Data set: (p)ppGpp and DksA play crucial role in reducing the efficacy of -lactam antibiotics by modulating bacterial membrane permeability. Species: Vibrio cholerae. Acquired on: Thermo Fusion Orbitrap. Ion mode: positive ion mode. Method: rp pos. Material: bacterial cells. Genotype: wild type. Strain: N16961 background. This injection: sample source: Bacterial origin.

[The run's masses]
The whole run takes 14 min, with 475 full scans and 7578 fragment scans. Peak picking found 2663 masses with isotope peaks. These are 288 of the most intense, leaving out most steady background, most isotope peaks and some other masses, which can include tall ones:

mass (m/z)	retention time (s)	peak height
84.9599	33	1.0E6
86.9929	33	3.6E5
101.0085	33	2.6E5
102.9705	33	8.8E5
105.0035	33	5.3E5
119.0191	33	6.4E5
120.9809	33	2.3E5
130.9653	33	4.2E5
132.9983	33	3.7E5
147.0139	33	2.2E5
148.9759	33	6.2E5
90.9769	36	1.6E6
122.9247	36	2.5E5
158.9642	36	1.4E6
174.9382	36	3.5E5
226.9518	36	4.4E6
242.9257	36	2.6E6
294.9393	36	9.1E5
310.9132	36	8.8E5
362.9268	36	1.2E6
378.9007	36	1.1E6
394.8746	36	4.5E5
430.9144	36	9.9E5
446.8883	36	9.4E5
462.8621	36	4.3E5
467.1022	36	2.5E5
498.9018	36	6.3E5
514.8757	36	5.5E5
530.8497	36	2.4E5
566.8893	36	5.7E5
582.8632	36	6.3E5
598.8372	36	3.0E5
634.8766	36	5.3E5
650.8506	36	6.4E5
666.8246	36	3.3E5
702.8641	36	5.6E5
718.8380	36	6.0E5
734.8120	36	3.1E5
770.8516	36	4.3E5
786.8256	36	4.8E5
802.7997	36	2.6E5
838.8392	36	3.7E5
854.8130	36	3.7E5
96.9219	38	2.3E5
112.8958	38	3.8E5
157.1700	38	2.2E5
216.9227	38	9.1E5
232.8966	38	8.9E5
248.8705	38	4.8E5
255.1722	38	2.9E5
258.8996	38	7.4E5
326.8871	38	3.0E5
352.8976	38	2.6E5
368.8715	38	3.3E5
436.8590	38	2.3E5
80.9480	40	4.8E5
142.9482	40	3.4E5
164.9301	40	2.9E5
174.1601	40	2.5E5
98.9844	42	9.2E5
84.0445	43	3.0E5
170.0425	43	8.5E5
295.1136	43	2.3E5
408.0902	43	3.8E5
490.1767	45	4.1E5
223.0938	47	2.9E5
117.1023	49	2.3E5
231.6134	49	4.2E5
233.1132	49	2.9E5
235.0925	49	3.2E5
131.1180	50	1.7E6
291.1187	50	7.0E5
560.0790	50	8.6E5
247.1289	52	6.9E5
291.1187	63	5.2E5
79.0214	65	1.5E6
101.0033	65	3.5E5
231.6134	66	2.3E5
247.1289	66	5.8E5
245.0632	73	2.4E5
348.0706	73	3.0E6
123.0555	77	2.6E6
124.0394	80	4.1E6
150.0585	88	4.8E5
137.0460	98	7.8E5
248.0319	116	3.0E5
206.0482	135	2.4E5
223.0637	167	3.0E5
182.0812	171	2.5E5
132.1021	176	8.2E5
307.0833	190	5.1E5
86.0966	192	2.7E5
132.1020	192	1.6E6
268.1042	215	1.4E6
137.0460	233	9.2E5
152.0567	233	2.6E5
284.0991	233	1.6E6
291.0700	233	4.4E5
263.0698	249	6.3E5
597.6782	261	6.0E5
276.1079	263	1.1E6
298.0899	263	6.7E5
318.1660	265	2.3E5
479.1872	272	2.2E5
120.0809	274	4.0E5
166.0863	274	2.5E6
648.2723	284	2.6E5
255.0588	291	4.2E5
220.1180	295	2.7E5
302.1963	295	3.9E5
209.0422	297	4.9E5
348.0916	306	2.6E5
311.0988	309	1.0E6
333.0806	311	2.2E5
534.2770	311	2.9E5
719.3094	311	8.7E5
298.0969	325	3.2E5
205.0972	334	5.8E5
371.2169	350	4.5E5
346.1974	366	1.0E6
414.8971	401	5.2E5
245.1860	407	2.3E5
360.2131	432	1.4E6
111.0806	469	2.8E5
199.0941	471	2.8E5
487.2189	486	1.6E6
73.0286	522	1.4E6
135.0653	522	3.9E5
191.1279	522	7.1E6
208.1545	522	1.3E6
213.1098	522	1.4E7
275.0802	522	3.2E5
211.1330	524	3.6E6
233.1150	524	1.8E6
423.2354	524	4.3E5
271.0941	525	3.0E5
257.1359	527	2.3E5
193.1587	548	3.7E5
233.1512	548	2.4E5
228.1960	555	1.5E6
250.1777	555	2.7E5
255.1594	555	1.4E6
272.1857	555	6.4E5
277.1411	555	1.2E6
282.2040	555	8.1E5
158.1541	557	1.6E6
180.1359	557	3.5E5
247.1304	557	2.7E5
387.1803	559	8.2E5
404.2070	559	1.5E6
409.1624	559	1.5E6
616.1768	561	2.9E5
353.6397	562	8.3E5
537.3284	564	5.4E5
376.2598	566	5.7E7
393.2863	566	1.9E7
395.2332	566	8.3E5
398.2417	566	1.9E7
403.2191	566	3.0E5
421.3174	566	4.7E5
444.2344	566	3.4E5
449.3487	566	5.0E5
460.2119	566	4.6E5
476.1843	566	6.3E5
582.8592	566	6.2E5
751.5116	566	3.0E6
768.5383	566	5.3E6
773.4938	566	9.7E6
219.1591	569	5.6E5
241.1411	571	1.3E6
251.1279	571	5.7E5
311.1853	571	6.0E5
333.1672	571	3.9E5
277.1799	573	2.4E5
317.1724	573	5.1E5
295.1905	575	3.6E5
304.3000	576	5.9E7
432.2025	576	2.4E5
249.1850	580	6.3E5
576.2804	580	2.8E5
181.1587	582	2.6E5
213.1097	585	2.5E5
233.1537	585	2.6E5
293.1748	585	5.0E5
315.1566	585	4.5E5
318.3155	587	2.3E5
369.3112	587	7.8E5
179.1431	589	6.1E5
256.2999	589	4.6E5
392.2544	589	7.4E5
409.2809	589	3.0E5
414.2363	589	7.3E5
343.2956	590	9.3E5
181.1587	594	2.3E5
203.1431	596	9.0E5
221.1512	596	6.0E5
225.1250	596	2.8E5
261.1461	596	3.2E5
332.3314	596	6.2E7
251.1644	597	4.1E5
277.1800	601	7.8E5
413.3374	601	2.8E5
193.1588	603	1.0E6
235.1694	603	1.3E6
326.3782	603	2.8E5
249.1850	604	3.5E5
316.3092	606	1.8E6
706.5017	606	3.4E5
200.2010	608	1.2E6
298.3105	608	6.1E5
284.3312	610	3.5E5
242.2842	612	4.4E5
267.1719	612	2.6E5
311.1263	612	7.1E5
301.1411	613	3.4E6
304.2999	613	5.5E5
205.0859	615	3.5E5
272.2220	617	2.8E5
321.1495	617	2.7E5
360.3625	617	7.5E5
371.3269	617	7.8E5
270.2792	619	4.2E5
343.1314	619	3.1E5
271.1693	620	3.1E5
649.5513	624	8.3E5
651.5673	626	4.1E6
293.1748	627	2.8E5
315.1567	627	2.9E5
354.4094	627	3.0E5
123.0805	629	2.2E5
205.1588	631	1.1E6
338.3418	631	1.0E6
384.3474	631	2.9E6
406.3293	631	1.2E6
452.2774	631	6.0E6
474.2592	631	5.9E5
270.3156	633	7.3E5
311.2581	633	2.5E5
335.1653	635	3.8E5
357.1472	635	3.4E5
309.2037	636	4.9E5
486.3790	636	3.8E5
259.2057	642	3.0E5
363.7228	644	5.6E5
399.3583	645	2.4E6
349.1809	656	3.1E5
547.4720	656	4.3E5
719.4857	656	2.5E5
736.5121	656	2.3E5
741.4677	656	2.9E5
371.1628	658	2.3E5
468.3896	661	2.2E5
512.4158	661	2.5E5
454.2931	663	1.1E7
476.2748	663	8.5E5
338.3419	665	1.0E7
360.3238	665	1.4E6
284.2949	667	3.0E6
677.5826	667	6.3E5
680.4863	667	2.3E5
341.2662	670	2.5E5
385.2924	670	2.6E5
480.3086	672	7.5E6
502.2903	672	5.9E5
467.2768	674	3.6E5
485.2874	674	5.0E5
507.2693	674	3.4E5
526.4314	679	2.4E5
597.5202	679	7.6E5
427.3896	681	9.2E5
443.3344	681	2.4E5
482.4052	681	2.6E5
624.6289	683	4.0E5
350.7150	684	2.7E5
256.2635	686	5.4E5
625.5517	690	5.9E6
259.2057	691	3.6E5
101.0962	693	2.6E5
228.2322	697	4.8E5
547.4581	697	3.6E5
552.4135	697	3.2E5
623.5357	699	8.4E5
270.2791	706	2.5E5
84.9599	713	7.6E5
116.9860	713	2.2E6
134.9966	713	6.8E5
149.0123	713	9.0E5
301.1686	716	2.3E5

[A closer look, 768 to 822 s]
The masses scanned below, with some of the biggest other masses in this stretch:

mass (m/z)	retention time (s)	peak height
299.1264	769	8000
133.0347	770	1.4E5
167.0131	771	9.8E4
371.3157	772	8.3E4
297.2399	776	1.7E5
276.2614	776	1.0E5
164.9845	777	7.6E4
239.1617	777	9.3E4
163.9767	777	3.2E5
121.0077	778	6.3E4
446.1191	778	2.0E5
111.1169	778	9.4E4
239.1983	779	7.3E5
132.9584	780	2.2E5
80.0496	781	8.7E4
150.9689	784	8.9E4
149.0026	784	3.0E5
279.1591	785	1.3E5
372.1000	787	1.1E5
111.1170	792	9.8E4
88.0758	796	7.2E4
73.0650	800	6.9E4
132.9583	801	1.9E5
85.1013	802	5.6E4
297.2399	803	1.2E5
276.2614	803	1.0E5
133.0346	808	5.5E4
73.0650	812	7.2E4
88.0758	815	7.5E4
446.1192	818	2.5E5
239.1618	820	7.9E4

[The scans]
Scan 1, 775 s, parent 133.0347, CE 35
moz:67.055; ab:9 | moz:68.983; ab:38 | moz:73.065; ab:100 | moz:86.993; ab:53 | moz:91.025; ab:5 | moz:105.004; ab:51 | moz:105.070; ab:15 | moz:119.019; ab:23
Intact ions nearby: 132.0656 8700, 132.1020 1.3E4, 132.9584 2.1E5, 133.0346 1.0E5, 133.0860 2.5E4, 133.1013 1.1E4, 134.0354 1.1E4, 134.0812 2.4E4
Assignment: Probably not a sample metabolite as such: magnesium adduct ion, MgC3H9O4+. The spectrum may be mixed.

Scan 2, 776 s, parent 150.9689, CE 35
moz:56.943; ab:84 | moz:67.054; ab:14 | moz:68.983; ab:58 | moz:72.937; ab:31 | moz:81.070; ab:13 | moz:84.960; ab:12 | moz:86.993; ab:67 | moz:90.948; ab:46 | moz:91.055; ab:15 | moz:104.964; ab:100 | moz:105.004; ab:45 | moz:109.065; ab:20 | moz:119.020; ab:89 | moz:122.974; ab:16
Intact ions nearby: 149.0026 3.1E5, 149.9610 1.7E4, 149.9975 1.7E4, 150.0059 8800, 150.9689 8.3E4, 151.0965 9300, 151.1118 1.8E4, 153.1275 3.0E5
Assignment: Probably not a sample metabolite as such: iron adduct ion, FeC2H7O4+.

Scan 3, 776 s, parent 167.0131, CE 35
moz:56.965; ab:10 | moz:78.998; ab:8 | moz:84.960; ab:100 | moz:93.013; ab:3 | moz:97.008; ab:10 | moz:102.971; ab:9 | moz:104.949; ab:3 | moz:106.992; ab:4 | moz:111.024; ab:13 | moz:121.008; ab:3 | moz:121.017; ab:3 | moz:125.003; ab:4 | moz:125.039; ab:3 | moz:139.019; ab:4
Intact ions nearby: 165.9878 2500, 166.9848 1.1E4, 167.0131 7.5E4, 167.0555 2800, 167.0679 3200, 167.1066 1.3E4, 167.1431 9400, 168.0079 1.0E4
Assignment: Probably not a sample metabolite as such: calcium adduct ion, CaC5H7N2O2+.

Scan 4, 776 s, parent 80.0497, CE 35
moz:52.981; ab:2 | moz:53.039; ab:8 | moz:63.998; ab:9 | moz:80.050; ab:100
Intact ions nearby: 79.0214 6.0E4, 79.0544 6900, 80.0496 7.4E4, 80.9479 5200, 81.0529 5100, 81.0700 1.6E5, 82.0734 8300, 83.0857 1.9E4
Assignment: Losses from the precursor: HCN to 53.039. Best ion formula, uncertain: C5H6N+.

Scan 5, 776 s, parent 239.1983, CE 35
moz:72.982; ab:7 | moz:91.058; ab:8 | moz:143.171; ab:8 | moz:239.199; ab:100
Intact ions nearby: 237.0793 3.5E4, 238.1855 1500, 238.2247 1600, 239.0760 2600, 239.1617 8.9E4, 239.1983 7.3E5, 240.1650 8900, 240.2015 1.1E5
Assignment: Best ion formula, uncertain: C13H28NaO2+. Another ion of the same compound would help confirm this.

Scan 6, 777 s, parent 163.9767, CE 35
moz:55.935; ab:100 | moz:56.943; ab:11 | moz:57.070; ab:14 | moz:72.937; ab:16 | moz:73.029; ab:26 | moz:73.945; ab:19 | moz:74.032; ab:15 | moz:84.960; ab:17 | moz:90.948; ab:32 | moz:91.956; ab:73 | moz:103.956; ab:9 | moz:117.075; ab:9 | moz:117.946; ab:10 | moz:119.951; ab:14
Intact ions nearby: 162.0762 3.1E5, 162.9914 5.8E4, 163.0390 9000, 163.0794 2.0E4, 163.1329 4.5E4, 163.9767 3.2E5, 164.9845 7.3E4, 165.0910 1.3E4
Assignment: Likely inorganic or metal-containing ion.

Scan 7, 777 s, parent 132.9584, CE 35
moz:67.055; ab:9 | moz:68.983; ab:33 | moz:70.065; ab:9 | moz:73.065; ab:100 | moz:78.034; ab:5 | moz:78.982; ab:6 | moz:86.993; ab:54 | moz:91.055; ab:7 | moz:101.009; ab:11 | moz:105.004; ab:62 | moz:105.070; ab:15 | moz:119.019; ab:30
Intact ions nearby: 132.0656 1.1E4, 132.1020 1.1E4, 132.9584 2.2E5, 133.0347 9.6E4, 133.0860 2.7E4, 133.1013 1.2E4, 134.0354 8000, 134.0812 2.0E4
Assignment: No formula scored well. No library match.

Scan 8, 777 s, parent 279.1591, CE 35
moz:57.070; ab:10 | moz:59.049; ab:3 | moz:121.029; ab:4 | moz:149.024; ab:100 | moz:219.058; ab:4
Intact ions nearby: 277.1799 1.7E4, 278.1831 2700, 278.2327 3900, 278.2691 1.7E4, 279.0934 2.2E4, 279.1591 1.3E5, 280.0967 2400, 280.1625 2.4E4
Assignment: Likely Dibutyl phthalate, CCCCOC(=O)c1ccccc1C(=O)OCCCC or a close isomer (C16H22O4, [M+H]+). Class: Benzene and substituted derivatives.

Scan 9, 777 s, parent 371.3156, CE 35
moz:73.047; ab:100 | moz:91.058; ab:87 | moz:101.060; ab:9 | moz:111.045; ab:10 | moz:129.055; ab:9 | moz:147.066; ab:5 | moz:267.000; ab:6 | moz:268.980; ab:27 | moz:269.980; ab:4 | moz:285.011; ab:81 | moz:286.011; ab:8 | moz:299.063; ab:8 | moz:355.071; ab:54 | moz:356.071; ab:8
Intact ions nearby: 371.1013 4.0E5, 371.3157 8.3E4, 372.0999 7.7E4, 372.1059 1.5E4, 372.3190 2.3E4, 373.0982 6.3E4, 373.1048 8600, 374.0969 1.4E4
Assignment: The ion is C22H43O4+. Much of the strong signal is not assigned to this ion. The spectrum may be mixed.

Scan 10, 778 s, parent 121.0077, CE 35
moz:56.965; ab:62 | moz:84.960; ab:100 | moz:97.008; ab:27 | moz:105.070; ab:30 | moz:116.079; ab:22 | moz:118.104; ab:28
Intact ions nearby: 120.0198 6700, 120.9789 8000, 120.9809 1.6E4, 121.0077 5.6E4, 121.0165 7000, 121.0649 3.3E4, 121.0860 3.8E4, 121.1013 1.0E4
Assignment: Likely inorganic or metal-containing ion. The spectrum may be mixed.

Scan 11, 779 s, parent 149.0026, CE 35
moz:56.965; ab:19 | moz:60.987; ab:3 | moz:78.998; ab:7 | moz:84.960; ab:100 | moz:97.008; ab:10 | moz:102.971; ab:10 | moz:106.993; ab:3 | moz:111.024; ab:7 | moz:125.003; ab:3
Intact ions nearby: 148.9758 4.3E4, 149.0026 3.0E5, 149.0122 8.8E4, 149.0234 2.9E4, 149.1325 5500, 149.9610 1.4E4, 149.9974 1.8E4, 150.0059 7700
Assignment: Probably not a sample metabolite as such: calcium adduct ion, CaC5H5N2O+.

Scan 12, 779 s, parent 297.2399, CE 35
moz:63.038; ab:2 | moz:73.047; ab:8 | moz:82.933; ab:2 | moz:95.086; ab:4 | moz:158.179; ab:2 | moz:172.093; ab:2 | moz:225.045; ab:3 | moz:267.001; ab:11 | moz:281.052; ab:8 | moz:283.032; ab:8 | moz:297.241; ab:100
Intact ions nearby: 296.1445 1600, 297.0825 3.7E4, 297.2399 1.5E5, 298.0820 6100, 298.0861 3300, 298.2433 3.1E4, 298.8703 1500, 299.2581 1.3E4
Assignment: The ion is C16H34NaO3+. Another ion of the same compound would help confirm this.

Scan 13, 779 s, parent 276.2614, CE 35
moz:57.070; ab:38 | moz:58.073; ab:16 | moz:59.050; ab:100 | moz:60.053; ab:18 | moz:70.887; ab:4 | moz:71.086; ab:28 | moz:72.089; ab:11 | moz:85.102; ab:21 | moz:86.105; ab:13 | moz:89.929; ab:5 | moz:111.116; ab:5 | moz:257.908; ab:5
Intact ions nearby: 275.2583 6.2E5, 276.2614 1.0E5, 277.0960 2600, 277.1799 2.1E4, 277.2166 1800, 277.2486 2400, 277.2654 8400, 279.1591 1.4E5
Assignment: C16H35O3+; most likely C16H34O3 as [M+H]+. No structure assigned. The selected precursor is its M+1 isotope peak.

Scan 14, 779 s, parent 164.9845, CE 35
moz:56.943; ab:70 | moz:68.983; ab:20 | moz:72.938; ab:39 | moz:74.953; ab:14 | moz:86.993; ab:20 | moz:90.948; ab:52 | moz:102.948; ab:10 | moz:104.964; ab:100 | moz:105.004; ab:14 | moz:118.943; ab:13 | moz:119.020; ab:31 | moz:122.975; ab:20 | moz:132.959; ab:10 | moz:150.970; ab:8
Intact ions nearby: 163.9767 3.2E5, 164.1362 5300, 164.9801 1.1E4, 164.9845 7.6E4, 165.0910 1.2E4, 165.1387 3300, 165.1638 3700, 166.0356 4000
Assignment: Likely inorganic or metal-containing ion.

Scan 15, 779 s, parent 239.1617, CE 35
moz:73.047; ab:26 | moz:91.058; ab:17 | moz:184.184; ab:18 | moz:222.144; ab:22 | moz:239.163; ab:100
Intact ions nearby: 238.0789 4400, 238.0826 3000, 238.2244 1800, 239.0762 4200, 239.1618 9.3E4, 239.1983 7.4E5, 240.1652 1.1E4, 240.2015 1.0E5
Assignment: Likely siloxane background ion. This scan alone may not settle the call. The spectrum may be mixed.

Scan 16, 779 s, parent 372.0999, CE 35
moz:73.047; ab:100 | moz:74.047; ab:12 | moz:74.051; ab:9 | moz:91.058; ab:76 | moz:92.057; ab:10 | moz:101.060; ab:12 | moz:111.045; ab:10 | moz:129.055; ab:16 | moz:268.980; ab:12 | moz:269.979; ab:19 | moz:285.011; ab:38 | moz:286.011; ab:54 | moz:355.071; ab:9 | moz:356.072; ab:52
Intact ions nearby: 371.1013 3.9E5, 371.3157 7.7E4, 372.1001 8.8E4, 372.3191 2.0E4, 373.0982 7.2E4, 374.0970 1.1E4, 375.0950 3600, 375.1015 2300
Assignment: Fragments with one fitting formula: 129.055 C6H9O3+, 111.045 C6H7O2+, 101.060 C5H9O2+. No formula scored well. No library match.

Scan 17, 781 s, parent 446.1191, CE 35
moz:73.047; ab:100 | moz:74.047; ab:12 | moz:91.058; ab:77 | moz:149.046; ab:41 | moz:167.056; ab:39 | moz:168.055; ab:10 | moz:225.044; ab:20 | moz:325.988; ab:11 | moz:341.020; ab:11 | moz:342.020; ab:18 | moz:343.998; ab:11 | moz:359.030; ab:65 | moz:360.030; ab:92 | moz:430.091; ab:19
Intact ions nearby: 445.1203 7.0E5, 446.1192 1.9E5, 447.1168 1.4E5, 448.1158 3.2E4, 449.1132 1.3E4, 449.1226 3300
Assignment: Likely siloxane background ion.

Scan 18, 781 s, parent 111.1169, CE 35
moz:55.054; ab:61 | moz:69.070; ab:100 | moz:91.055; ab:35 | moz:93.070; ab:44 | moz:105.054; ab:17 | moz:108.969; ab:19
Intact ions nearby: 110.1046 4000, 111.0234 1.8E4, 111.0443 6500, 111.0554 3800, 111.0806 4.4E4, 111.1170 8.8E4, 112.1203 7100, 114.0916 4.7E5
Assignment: Losses from the precursor: C3H6 to 69.070, C4H8 to 55.054. The ion is C8H15+. This scan alone may not settle the call.

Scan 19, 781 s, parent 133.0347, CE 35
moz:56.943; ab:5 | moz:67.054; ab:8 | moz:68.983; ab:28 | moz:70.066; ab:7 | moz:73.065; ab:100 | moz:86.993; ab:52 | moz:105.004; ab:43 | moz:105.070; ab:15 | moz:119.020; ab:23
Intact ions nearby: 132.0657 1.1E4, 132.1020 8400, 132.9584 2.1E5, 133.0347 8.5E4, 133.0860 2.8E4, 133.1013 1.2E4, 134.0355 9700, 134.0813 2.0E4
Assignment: Probably not a sample metabolite as such: magnesium adduct ion, MgC3H9O4+. The spectrum may be mixed.

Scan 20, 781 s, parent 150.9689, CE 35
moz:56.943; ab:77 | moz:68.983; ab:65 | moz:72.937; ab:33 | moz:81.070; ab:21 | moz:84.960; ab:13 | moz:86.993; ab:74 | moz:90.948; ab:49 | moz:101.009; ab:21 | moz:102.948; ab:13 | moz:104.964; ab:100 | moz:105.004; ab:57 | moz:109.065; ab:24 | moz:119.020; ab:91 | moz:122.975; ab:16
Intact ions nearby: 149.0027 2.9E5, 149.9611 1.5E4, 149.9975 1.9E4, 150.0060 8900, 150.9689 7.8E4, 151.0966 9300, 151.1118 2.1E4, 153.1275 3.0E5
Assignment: Probably not a sample metabolite as such: iron adduct ion, FeC2H7O4+.

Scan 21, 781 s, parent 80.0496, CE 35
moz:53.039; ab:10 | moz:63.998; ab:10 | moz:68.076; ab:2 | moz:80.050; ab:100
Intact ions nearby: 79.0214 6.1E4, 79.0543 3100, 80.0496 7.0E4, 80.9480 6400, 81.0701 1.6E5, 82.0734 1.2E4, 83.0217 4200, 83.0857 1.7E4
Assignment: Losses from the precursor: HCN to 53.039. Best ion formula, uncertain: C5H6N+.

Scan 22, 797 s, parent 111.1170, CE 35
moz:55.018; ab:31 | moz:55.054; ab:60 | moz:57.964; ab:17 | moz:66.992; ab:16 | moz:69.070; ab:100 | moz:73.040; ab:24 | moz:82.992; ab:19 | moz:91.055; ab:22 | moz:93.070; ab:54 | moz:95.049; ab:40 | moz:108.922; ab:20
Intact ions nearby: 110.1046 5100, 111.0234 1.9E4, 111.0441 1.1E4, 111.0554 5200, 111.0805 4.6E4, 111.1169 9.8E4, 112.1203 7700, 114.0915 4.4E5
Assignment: Losses from the precursor: C3H6 to 69.070, C4H8 to 55.054. Fragment formulas: 69.070 C5H9+, 55.054 C4H7+. The ion is C8H15+.

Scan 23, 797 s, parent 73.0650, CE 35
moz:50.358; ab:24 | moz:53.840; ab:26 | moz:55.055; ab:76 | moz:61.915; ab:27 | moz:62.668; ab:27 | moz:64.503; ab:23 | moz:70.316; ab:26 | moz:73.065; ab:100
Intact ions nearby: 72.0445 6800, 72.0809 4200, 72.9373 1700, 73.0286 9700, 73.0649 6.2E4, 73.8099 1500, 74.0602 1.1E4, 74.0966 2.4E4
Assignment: Losses from the precursor: H2O to 55.055. The ion is C4H9O+.

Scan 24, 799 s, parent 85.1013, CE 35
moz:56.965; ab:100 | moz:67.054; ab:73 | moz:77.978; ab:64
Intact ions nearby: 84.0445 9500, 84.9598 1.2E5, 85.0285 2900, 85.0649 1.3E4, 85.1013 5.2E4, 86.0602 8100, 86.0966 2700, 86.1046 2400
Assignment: The ion is C6H13+. Much of the strong signal is not assigned to this ion. The spectrum may be mixed.

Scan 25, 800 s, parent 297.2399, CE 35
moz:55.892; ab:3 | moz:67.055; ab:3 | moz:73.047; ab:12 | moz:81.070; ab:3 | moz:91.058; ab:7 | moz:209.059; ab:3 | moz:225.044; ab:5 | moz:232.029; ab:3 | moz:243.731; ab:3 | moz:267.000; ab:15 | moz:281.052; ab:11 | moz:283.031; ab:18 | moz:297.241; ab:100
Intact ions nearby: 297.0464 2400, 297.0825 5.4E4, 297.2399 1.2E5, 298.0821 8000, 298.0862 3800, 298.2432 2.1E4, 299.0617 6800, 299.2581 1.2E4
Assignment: The ion is C16H34NaO3+. Another ion of the same compound would help confirm this.

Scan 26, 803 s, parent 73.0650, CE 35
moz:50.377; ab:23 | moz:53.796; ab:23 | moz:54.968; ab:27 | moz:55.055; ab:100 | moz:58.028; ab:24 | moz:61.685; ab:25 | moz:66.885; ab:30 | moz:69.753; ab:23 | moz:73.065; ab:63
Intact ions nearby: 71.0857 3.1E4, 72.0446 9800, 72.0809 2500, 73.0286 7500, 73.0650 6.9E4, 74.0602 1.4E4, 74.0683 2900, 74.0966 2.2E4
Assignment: Losses from the precursor: H2O to 55.055. C4H9O+; most likely C4H8O as [M+H]+. No structure assigned.

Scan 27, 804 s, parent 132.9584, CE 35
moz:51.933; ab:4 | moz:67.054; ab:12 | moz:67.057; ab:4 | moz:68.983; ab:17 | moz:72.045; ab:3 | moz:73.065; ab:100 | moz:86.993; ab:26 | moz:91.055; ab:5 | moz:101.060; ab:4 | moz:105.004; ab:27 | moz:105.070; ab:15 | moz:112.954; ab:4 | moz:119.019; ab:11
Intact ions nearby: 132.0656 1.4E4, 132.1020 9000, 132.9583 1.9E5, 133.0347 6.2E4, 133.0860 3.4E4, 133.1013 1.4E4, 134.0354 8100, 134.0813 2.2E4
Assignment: No formula scored well. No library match.

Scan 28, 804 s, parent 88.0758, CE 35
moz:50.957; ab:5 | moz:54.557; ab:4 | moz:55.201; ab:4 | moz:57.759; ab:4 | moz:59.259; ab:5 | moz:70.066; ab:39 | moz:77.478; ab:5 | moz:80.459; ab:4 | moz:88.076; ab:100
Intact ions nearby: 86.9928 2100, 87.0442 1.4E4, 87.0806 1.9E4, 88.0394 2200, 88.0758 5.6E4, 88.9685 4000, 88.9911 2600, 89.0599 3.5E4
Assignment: Losses from the precursor: H2O to 70.066. C4H10NO+; most likely C4H9NO as [M+H]+. No structure assigned. This scan alone may not settle the call.
Structure candidates for C4H9NO [M+H]+, most likely first:
2-(1-Aziridinyl)ethanol, OCCN1CC1 0.24
2-aminobut-3-en-2-ol, C=CC(C)(N)O 0.05
1-(methylamino)cyclopropan-1-ol, CNC1(O)CC1 0.05
other 0.66

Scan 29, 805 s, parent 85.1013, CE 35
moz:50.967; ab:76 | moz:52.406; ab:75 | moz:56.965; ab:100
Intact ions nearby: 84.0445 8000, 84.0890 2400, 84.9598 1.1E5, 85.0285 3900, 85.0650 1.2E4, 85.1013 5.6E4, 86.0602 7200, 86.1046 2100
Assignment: Best ion formula, uncertain: C6H13+. This scan alone may not settle the call. Much of the strong signal is not assigned to this ion. The spectrum may be mixed.

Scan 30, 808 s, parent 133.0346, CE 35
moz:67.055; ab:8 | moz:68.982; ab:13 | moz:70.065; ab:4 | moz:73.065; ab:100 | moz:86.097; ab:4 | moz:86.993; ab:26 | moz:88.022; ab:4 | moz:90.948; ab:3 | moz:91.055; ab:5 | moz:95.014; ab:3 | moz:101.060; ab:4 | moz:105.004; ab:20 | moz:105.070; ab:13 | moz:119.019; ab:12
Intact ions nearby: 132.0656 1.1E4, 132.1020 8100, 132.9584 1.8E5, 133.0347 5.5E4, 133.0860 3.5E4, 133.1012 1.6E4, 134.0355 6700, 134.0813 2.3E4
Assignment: Probably not a sample metabolite as such: magnesium adduct ion, MgC3H9O4+. The spectrum may be mixed.

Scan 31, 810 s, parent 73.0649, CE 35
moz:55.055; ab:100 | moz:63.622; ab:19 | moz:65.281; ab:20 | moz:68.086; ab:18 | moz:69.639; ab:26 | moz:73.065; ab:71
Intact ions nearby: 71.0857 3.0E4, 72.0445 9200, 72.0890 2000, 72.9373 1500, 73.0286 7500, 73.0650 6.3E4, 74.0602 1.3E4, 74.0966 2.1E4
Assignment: Losses from the precursor: H2O to 55.055. C4H9O+; most likely C4H8O as [M+H]+. No structure assigned.
Structure candidates for C4H8O [M+H]+, most likely first:
2-methylpropanal, CC(C)C=O 0.11
Butanone, CCC(C)=O 0.11
Butanal, CCCC=O 0.09
Cyclobutanol, OC1CCC1 0.05
Tetrahydrofuran, C1CCOC1 0.04
other 0.60

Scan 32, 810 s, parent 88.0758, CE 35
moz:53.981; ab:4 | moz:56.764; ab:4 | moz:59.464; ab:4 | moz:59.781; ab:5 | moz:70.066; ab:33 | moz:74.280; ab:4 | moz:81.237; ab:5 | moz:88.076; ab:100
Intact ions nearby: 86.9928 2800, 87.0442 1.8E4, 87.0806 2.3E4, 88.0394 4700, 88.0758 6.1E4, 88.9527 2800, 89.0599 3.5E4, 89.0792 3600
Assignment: Losses from the precursor: H2O to 70.066. C4H10NO+; most likely C4H9NO as [M+H]+. No structure assigned. This scan alone may not settle the call.

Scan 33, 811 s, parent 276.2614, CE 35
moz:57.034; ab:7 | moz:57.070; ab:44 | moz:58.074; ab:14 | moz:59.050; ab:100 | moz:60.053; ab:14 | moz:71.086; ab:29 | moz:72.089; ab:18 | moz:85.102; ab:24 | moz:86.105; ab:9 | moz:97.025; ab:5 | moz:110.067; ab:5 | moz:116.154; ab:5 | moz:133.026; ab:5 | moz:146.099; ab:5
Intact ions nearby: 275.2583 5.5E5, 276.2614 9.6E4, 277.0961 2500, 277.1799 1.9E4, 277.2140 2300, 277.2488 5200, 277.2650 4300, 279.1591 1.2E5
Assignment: C16H35O3+; most likely C16H34O3 as [M+H]+. No structure assigned. The selected precursor is its M+1 isotope peak.

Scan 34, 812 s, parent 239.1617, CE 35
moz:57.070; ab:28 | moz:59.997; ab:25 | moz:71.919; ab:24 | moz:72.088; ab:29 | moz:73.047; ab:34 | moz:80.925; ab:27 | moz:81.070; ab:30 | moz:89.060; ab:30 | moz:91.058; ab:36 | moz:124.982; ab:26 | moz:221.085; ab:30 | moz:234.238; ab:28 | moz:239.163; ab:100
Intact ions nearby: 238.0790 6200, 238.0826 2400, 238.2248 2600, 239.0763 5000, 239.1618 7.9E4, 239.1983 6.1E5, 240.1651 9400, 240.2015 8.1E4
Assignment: Likely siloxane background ion. This scan alone may not settle the call. The spectrum may be mixed.

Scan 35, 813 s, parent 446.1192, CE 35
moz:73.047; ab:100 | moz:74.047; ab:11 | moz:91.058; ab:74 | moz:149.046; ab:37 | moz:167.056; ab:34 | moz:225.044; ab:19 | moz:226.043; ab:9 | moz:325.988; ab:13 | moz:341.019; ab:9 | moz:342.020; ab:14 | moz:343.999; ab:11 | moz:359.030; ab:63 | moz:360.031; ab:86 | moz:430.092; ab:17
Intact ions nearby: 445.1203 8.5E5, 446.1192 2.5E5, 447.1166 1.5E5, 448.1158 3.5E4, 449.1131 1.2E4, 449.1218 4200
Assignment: Likely siloxane background ion.

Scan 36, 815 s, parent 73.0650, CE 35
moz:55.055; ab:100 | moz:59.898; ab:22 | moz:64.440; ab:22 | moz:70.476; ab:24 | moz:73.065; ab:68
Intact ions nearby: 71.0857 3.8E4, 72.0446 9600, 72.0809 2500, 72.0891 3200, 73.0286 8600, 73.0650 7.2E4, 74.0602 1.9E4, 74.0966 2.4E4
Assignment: Losses from the precursor: H2O to 55.055. The ion is C4H9O+. This scan alone may not settle the call.
Structure candidates for C4H8O [M+H]+, most likely first:
2-methylpropanal, CC(C)C=O 0.13
Butanone, CCC(C)=O 0.07
Butanal, CCCC=O 0.04
other 0.76

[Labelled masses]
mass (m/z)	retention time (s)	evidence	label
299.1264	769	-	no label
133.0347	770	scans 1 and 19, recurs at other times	probably a magnesium adduct ion (perhaps background, or a peak's tail)
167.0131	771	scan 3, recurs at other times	probably a calcium adduct ion (perhaps background, or a peak's tail)
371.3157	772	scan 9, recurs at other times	probably C22H43O4+ (the spectrum may be mixed) (perhaps background, or a peak's tail)
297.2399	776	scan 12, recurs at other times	probably C16H34NaO3+ (perhaps background, or a peak's tail)
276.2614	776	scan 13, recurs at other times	perhaps an isotope peak of C16H35O3+ (perhaps background, or a peak's tail)
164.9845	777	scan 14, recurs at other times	probably an inorganic or metal-containing ion (perhaps background, or a peak's tail)
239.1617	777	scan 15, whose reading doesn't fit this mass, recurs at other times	no label (perhaps background, or a peak's tail)
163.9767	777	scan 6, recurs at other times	probably an inorganic or metal-containing ion (perhaps background, or a peak's tail)
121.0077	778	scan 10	probably an inorganic or metal-containing ion
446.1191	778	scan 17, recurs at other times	probably a siloxane background ion (perhaps background, or a peak's tail)
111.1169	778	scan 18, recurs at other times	probably C8H15+ (perhaps background, or a peak's tail)
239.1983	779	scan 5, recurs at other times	tentatively C13H28NaO2+ (perhaps background, or a peak's tail)
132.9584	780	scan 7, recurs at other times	no label (perhaps background, or a peak's tail)
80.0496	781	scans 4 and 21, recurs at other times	tentatively C5H6N+ (perhaps background, or a peak's tail)
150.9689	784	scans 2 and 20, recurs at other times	probably an iron adduct ion (perhaps background, or a peak's tail)
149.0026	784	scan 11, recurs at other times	probably a calcium adduct ion (perhaps background, or a peak's tail)
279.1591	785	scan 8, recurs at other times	likely Dibutyl phthalate or an isomer, C16H22O4 [M+H]+, usually a lab contaminant (perhaps background, or a peak's tail)
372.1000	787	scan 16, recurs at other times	no label (perhaps background, or a peak's tail)
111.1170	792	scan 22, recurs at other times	probably C8H15+ (perhaps background, or a peak's tail)
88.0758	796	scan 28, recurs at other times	probably C4H9NO [M+H]+ (perhaps background, or a peak's tail)
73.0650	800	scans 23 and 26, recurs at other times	probably C4H8O [M+H]+ (perhaps background, or a peak's tail)
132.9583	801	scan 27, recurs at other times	no label (perhaps background, or a peak's tail)
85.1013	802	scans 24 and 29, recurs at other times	probably C6H13+ (the spectrum may be mixed) (perhaps background, or a peak's tail)
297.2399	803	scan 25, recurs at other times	probably C16H34NaO3+ (perhaps background, or a peak's tail)
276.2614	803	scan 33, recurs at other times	perhaps an isotope peak of C16H35O3+ (perhaps background, or a peak's tail)
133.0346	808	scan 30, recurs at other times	probably a magnesium adduct ion (perhaps background, or a peak's tail)
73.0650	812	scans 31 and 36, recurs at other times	probably C4H8O [M+H]+ (perhaps background, or a peak's tail)
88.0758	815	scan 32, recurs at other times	probably C4H9NO [M+H]+ (perhaps background, or a peak's tail)
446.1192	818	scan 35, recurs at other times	probably a siloxane background ion (perhaps background, or a peak's tail)
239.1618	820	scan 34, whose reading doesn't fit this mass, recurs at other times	no label (perhaps background, or a peak's tail)